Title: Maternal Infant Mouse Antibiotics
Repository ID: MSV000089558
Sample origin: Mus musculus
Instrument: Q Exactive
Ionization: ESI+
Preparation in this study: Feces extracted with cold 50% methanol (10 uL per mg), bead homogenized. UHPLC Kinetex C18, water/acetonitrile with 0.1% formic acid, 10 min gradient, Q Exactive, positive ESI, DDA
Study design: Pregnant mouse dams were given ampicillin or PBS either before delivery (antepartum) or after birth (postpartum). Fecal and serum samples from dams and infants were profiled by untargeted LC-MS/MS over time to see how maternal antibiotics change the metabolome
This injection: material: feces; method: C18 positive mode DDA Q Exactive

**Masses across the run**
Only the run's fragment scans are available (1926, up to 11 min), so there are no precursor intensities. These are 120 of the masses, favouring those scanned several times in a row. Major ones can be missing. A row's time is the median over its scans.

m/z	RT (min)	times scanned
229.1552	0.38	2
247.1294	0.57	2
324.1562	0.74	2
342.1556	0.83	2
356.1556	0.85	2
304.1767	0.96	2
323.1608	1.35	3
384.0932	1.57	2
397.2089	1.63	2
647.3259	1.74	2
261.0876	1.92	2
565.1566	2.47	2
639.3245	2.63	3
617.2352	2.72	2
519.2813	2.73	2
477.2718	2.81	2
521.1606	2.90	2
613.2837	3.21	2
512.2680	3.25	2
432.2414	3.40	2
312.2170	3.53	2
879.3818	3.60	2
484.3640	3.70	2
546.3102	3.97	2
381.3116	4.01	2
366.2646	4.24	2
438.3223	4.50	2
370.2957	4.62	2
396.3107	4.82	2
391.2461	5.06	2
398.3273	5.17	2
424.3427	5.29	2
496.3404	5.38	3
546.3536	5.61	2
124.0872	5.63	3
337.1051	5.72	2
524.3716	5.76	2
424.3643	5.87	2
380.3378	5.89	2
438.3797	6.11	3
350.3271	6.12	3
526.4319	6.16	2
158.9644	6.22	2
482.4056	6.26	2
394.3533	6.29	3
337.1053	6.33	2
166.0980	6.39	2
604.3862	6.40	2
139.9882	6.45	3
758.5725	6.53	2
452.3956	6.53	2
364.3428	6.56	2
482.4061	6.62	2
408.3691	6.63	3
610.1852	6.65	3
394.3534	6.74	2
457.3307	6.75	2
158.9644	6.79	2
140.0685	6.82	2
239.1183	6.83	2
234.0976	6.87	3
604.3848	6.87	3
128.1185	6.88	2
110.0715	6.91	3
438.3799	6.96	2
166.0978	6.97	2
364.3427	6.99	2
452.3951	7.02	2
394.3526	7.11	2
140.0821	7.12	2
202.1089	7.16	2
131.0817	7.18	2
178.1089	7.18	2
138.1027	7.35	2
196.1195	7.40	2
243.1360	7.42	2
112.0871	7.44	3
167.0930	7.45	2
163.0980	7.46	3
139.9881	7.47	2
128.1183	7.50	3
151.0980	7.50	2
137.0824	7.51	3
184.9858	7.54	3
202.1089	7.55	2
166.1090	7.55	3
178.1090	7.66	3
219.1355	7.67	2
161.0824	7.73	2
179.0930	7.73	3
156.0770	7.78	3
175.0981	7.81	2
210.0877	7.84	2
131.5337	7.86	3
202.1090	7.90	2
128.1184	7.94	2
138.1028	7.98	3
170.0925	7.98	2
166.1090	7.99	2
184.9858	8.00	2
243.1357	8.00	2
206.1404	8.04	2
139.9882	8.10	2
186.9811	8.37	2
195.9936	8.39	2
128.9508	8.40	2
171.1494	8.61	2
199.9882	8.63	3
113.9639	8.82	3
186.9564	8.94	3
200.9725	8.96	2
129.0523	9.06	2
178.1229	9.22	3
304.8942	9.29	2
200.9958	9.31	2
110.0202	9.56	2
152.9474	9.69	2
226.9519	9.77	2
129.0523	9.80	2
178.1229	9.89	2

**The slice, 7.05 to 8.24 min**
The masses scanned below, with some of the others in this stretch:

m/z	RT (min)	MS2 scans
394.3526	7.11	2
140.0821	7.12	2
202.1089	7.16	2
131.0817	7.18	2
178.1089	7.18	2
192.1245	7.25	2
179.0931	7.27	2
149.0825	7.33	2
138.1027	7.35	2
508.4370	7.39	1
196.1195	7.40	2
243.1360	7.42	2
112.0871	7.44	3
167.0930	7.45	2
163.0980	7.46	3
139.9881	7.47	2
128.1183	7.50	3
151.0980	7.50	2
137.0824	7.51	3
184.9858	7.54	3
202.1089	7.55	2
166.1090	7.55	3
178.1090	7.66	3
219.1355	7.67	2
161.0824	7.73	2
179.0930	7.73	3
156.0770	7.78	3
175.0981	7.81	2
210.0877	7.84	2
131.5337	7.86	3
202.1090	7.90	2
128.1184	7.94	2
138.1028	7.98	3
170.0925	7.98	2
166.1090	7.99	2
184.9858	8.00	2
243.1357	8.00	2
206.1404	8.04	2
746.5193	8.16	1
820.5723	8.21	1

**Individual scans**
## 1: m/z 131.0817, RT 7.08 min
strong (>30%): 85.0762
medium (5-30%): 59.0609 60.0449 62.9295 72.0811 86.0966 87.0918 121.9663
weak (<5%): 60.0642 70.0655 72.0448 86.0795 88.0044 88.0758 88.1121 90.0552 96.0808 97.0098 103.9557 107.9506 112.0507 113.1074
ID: Likely formula C5H10N2O2 ([M+H]+, ion C5H11N2O2+). Estimated probability 0.95. Likely class: Carboxylic acids and derivatives.
Ranked candidates for C5H10N2O2 [M+H]+: 5-methylpyrazolidine-3-carboxylic acid, CC1CC(C(=O)O)NN1, p=0.40; O=C(O)C1CCCNN1, p=0.12; 2-(ethyldiazenyl)propanoic acid, CCN=NC(C)C(=O)O, p=0.08; piperazine-2-carboxylic acid, O=C(O)C1CNCCN1, p=0.06; 1-amino-l-proline, NN1CCCC1C(=O)O, p=0.05; none of these, p=0.29
Annotated peaks: 87.0918: C4H11N2+ loss of CO2; 85.0762: C4H9N2+ loss of CH2O2; 72.0811: C4H10N+ loss of CHNO2; 60.0449: C2H6NO+ loss of C3H5NO; 59.0609: C2H7N2+ loss of C3H4O2

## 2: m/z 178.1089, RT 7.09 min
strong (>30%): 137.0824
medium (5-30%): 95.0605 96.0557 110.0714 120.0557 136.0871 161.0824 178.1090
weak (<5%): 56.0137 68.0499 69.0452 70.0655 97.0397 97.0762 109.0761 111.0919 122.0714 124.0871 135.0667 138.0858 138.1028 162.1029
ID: Ion formula C8H12N5+; adduct and structure open. Estimated probability 1.00.
Annotated peaks: 178.1090: C8H12N5+ (precursor); 161.0824: C8H9N4+ loss of NH3; 138.1028: C7H12N3+ loss of CN2; 137.0824: C6H9N4+ loss of C2H3N; 136.0871: C7H10N3+ loss of CH2N2; 120.0557: C6H6N3+ loss of C2H6N2; 111.0919: C6H11N2+ loss of C2HN3; 110.0714: C5H8N3+ loss of C3H4N2; 109.0761: C6H9N2+ loss of C2H3N3; 97.0762: C5H9N2+ loss of C3H3N3; 96.0557: C4H6N3+ loss of C4H6N2; 95.0605: C5H7N2+ loss of C3H5N3; 68.0499: C4H6N+

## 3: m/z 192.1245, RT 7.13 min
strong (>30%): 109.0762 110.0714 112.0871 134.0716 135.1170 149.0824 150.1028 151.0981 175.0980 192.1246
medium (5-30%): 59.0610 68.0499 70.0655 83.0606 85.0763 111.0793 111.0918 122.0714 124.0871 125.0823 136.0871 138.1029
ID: Ion formula C9H14N5+; adduct and structure open. Estimated probability 0.96.
Annotated peaks: 192.1246: C9H14N5+ (precursor); 175.0980: C9H11N4+ loss of NH3; 151.0981: C7H11N4+ loss of C2H3N; 150.1028: C8H12N3+ loss of CH2N2; 149.0824: C7H9N4+ loss of C2H5N; 138.1029: C7H12N3+ loss of C2H2N2; 136.0871: C7H10N3+ loss of C2H4N2; 134.0716: C7H8N3+ loss of C2H6N2; 125.0823: C5H9N4+ loss of C4H5N; 124.0871: C6H10N3+ loss of C3H4N2; 122.0714: C6H8N3+ loss of C3H6N2; 112.0871: C5H10N3+ loss of C4H4N2; 111.0918: C6H11N2+ loss of C3H3N3; 110.0714: C5H8N3+ loss of C4H6N2; 109.0762: C6H9N2+ loss of C3H5N3; 85.0763: C4H9N2+; 83.0606: C4H7N2+; 70.0655: C4H8N+; 68.0499: C4H6N+; 59.0610: C2H7N2+

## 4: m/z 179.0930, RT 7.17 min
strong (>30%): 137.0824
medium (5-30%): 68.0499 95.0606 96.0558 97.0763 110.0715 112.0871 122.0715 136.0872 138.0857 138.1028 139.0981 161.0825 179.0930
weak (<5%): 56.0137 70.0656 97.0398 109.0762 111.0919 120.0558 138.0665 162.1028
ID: Ion formula C8H11N4O+; adduct and structure open. Estimated probability 0.96.
Annotated peaks: 179.0930: C8H11N4O+ (precursor); 161.0825: C8H9N4+ loss of H2O; 137.0824: C6H9N4+ loss of C2H2O; 136.0872: C7H10N3+ loss of HNCO; 122.0715: C6H8N3+ loss of C2H3NO; 120.0558: C6H6N3+ loss of C2H5NO; 112.0871: C5H10N3+ loss of C3HNO; 111.0919: C6H11N2+ loss of C2N2O; 110.0715: C5H8N3+ loss of C3H3NO; 97.0763: C5H9N2+ loss of C3H2N2O; 97.0398: C4H5N2O+ loss of C4H6N2; 96.0558: C4H6N3+ loss of C4H5NO; 95.0606: C5H7N2+ loss of C3H4N2O; 68.0499: C4H6N+; 56.0137: C2H2NO+

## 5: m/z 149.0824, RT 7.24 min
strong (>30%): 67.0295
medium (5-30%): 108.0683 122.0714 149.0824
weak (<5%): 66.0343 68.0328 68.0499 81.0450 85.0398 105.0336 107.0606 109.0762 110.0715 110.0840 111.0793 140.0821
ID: Ion formula C7H9N4+; adduct and structure open. Estimated probability 1.00.
Annotated peaks: 149.0824: C7H9N4+ (precursor); 122.0714: C6H8N3+ loss of HCN; 108.0683: C6H8N2+•; 67.0295: C3H3N2+ loss of C4H6N2

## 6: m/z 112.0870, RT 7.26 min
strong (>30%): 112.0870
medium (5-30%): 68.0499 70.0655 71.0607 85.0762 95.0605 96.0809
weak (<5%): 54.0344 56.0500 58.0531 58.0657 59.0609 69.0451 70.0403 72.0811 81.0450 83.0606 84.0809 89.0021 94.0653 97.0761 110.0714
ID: Ion formula C5H10N3+; adduct and structure open. Estimated probability 1.00.
Annotated peaks: 112.0870: C5H10N3+ (precursor); 95.0605: C5H7N2+ loss of NH3; 85.0762: C4H9N2+ loss of HCN; 83.0606: C4H7N2+ loss of CH3N; 81.0450: C4H5N2+ loss of CH5N; 72.0811: C4H10N+ loss of CN2; 71.0607: C3H7N2+ loss of C2H3N; 70.0655: C4H8N+ loss of CH2N2; 69.0451: C3H5N2+ loss of C2H5N; 68.0499: C4H6N+ loss of CH4N2; 59.0609: C2H7N2+ loss of C3H3N; 58.0657: C3H8N+ loss of C2H2N2; 56.0500: C3H6N+ loss of C2H4N2; 54.0344: C3H4N+ loss of C2H6N2

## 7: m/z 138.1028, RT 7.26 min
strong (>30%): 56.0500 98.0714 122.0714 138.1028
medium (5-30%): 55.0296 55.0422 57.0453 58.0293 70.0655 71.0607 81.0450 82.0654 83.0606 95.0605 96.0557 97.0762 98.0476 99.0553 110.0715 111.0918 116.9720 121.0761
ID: Ion formula C7H12N3+; adduct and structure open. Estimated probability 0.98.
Annotated peaks: 138.1028: C7H12N3+ (precursor); 122.0714: C6H8N3+ loss of CH4; 121.0761: C7H9N2+ loss of NH3; 111.0918: C6H11N2+ loss of HCN; 110.0715: C5H8N3+ loss of C2H4; 98.0714: C4H8N3+ loss of C3H4; 97.0762: C5H9N2+ loss of C2H3N; 96.0557: C4H6N3+ loss of C3H6; 95.0605: C5H7N2+ loss of C2H5N; 83.0606: C4H7N2+ loss of C3H5N; 82.0654: C5H8N+ loss of C2H4N2; 81.0450: C4H5N2+ loss of C3H7N; 71.0607: C3H7N2+ loss of C4H5N; 70.0655: C4H8N+ loss of C3H4N2; 57.0453: C2H5N2+ loss of C5H7N; 56.0500: C3H6N+ loss of C4H6N2; 55.0296: C2H3N2+ loss of C5H9N

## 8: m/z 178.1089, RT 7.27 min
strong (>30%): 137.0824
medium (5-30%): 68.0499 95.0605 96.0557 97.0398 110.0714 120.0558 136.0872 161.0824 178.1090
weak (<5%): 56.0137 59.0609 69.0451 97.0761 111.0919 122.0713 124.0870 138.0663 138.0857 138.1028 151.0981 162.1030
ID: Ion formula C8H12N5+; adduct and structure open. Estimated probability 1.00.
Annotated peaks: 178.1090: C8H12N5+ (precursor); 161.0824: C8H9N4+ loss of NH3; 137.0824: C6H9N4+ loss of C2H3N; 136.0872: C7H10N3+ loss of CH2N2; 122.0713: C6H8N3+ loss of C2H4N2; 120.0558: C6H6N3+ loss of C2H6N2; 110.0714: C5H8N3+ loss of C3H4N2; 96.0557: C4H6N3+ loss of C4H6N2; 95.0605: C5H7N2+ loss of C3H5N3; 68.0499: C4H6N+; 59.0609: C2H7N2+

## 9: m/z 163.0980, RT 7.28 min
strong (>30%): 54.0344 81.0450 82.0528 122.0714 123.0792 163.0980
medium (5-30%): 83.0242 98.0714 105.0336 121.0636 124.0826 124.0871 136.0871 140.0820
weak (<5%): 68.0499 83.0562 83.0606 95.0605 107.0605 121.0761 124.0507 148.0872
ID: Ion formula C8H11N4+; adduct and structure open. Estimated probability 1.00.
Annotated peaks: 163.0980: C8H11N4+ (precursor); 136.0871: C7H10N3+ loss of HCN; 124.0871: C6H10N3+ loss of C2HN; 123.0792: C6H9N3+•; 122.0714: C6H8N3+ loss of C2H3N; 121.0636: C6H7N3+•; 98.0714: C4H8N3+ loss of C4H3N; 95.0605: C5H7N2+ loss of C3H4N2; 81.0450: C4H5N2+ loss of C4H6N2; 54.0344: C3H4N+

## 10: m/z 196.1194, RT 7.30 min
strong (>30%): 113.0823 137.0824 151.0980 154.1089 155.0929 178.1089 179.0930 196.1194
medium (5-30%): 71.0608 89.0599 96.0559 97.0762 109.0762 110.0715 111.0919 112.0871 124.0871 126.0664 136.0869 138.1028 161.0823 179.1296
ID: Ion formula C8H14N5O+; adduct and structure open. Estimated probability 0.98.
Annotated peaks: 196.1194: C8H14N5O+ (precursor); 179.0930: C8H11N4O+ loss of NH3; 178.1089: C8H12N5+ loss of H2O; 161.0823: C8H9N4+ loss of H2O + NH3; 155.0929: C6H11N4O+ loss of C2H3N; 154.1089: C6H12N5+ loss of C2H2O; 151.0980: C7H11N4+ loss of CH3NO; 138.1028: C7H12N3+ loss of CH2N2O; 137.0824: C6H9N4+ loss of C2H5NO; 136.0869: C7H10N3+ loss of CH4N2O; 126.0664: C5H8N3O+ loss of C3H6N2; 124.0871: C6H10N3+ loss of C2H4N2O; 113.0823: C4H9N4+ loss of C4H5NO; 112.0871: C5H10N3+ loss of C3H4N2O; 111.0919: C6H11N2+ loss of C2H3N3O; 110.0715: C5H8N3+ loss of C3H6N2O; 109.0762: C6H9N2+ loss of C2H5N3O; 97.0762: C5H9N2+ loss of C3H5N3O; 96.0559: C4H6N3+; 71.0608: C3H7N2+

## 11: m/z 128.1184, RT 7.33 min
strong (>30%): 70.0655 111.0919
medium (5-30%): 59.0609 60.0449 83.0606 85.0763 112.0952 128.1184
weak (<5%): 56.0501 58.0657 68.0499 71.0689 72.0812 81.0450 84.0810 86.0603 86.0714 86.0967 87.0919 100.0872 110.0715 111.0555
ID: Ion formula C6H14N3+; adduct and structure open. Estimated probability 1.00.
Ranked candidates for C6H13N3 [M+H]+: 2-(2-methyl-4,5-dihydroimidazol-1-yl)ethanamine, CC1=NCCN1CCN, p=0.10; none of these, p=0.90
Annotated peaks: 128.1184: C6H14N3+ (precursor); 111.0919: C6H11N2+ loss of NH3; 85.0763: C4H9N2+ loss of C2H5N; 84.0810: C5H10N+ loss of CH4N2; 83.0606: C4H7N2+ loss of C2H7N; 70.0655: C4H8N+ loss of C2H6N2; 59.0609: C2H7N2+ loss of C4H7N

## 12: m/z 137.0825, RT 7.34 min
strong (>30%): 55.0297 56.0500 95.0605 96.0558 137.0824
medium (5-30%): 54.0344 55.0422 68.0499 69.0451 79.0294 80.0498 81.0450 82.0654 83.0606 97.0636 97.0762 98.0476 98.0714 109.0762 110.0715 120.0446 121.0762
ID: Ion formula C6H9N4+; adduct and structure open. Estimated probability 0.96.
Annotated peaks: 137.0824: C6H9N4+ (precursor); 110.0715: C5H8N3+ loss of HCN; 98.0714: C4H8N3+ loss of C2HN; 97.0762: C5H9N2+ loss of CN2; 96.0558: C4H6N3+ loss of C2H3N; 95.0605: C5H7N2+ loss of CH2N2; 83.0606: C4H7N2+ loss of C2H2N2; 82.0654: C5H8N+ loss of CHN3; 81.0450: C4H5N2+ loss of C2H4N2; 80.0498: C5H6N+ loss of CH3N3; 79.0294: C4H3N2+ loss of C2H6N2; 69.0451: C3H5N2+ loss of C3H4N2; 68.0499: C4H6N+ loss of C2H3N3; 56.0500: C3H6N+ loss of C3H3N3; 55.0297: C2H3N2+ loss of C4H6N2; 54.0344: C3H4N+ loss of C3H5N3

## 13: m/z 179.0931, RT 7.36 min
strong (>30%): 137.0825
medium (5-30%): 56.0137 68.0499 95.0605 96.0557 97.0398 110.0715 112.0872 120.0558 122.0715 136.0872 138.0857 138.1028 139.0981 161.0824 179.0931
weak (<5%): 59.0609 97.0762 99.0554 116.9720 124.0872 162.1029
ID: Ion formula C8H11N4O+; adduct and structure open. Estimated probability 0.96.
Annotated peaks: 179.0931: C8H11N4O+ (precursor); 161.0824: C8H9N4+ loss of H2O; 137.0825: C6H9N4+ loss of C2H2O; 136.0872: C7H10N3+ loss of HNCO; 122.0715: C6H8N3+ loss of C2H3NO; 120.0558: C6H6N3+ loss of C2H5NO; 112.0872: C5H10N3+ loss of C3HNO; 110.0715: C5H8N3+ loss of C3H3NO; 97.0762: C5H9N2+ loss of C3H2N2O; 97.0398: C4H5N2O+ loss of C4H6N2; 96.0557: C4H6N3+ loss of C4H5NO; 95.0605: C5H7N2+ loss of C3H4N2O; 68.0499: C4H6N+; 56.0137: C2H2NO+

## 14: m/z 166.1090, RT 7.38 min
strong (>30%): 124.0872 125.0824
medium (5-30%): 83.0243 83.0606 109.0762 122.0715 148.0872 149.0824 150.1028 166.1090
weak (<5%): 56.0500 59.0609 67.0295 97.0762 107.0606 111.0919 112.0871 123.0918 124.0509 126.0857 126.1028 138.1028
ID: Ion formula C7H12N5+; adduct and structure open. Estimated probability 1.00.
Annotated peaks: 166.1090: C7H12N5+ (precursor); 149.0824: C7H9N4+ loss of NH3; 125.0824: C5H9N4+ loss of C2H3N; 124.0872: C6H10N3+ loss of CH2N2; 122.0715: C6H8N3+ loss of CH4N2; 109.0762: C6H9N2+ loss of CH3N3; 107.0606: C6H7N2+ loss of CH5N3; 83.0606: C4H7N2+ loss of C3H5N3

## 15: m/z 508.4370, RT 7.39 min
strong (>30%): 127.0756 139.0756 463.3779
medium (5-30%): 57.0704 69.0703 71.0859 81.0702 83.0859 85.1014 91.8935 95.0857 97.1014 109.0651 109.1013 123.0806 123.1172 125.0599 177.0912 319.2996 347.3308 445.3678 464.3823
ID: Ion formula C31H58NO4+; adduct and structure open. Estimated probability 0.98.
Annotated peaks: 463.3779: C29H51O4+ loss of C2H7N; 445.3678: C29H49O3+; 347.3308: C24H43O+; 319.2996: C22H39O+; 177.0912: C11H13O2+; 139.0756: C8H11O2+; 127.0756: C7H11O2+; 125.0599: C7H9O2+; 123.1172: C9H15+; 123.0806: C8H11O+; 109.1013: C8H13+; 109.0651: C7H9O+; 97.1014: C7H13+; 95.0857: C7H11+; 85.1014: C6H13+; 83.0859: C6H11+; 81.0702: C6H9+; 71.0859: C5H11+; 69.0703: C5H9+; 57.0704: C4H9+

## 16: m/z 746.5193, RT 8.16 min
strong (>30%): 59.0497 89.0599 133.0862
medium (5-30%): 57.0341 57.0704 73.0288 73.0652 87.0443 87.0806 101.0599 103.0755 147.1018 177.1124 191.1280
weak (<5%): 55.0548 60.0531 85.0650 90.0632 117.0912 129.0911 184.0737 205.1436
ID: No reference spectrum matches. Formula candidates: C36H77NO12P+, score 0.17; C43H72NO9+, score 0.10. Fragments with one fitting formula: 147.1018 C7H15O3+, 133.0862 C6H13O3+, 103.0755 C5H11O2+, 101.0599 C5H9O2+, 89.0599 C4H9O2+, 87.0806 C5H11O+, 87.0443 C4H7O2+, 73.0652 C4H9O+, 73.0288 C3H5O2+, 59.0497 C3H7O+, 57.0704 C4H9+.

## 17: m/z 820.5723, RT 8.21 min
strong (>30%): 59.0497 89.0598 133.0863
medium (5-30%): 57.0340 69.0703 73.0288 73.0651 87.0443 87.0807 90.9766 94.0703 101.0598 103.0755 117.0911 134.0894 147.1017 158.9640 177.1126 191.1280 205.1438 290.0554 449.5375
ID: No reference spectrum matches. No confident formula. Fragments with one fitting formula: 147.1017 C7H15O3+, 133.0863 C6H13O3+, 117.0911 C6H13O2+, 103.0755 C5H11O2+, 101.0598 C5H9O2+, 89.0598 C4H9O2+, 87.0807 C5H11O+, 87.0443 C4H7O2+, 73.0651 C4H9O+, 73.0288 C3H5O2+, 69.0703 C5H9+, 59.0497 C3H7O+, 57.0340 C3H5O+.

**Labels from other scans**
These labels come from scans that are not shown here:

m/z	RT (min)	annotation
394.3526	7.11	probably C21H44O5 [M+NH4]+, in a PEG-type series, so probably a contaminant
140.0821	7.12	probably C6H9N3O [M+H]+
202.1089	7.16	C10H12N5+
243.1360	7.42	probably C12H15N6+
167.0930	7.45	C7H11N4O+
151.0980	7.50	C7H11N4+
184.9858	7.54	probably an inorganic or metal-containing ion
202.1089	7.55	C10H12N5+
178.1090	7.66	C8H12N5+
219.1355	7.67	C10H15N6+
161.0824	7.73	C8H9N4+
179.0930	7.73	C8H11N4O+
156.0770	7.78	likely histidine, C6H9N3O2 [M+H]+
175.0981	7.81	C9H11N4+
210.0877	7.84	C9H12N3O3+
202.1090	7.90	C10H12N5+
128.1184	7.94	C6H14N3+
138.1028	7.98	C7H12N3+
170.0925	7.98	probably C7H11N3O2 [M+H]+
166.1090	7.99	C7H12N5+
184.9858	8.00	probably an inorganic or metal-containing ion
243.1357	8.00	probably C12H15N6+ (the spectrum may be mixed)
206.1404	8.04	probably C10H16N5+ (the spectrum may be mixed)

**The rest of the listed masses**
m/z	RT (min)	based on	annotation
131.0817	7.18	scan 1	probably C5H10N2O2 [M+H]+
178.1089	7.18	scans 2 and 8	C8H12N5+
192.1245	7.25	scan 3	C9H14N5+
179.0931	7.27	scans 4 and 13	C8H11N4O+
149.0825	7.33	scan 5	C7H9N4+
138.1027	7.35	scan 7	C7H12N3+
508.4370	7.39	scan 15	C31H58NO4+
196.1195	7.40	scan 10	C8H14N5O+
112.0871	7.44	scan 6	C5H10N3+
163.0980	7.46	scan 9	C8H11N4+
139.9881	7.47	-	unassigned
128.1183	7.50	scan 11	C6H14N3+
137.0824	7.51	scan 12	C6H9N4+
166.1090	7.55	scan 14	C7H12N5+
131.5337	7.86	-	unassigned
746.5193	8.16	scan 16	unassigned
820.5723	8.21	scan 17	unassigned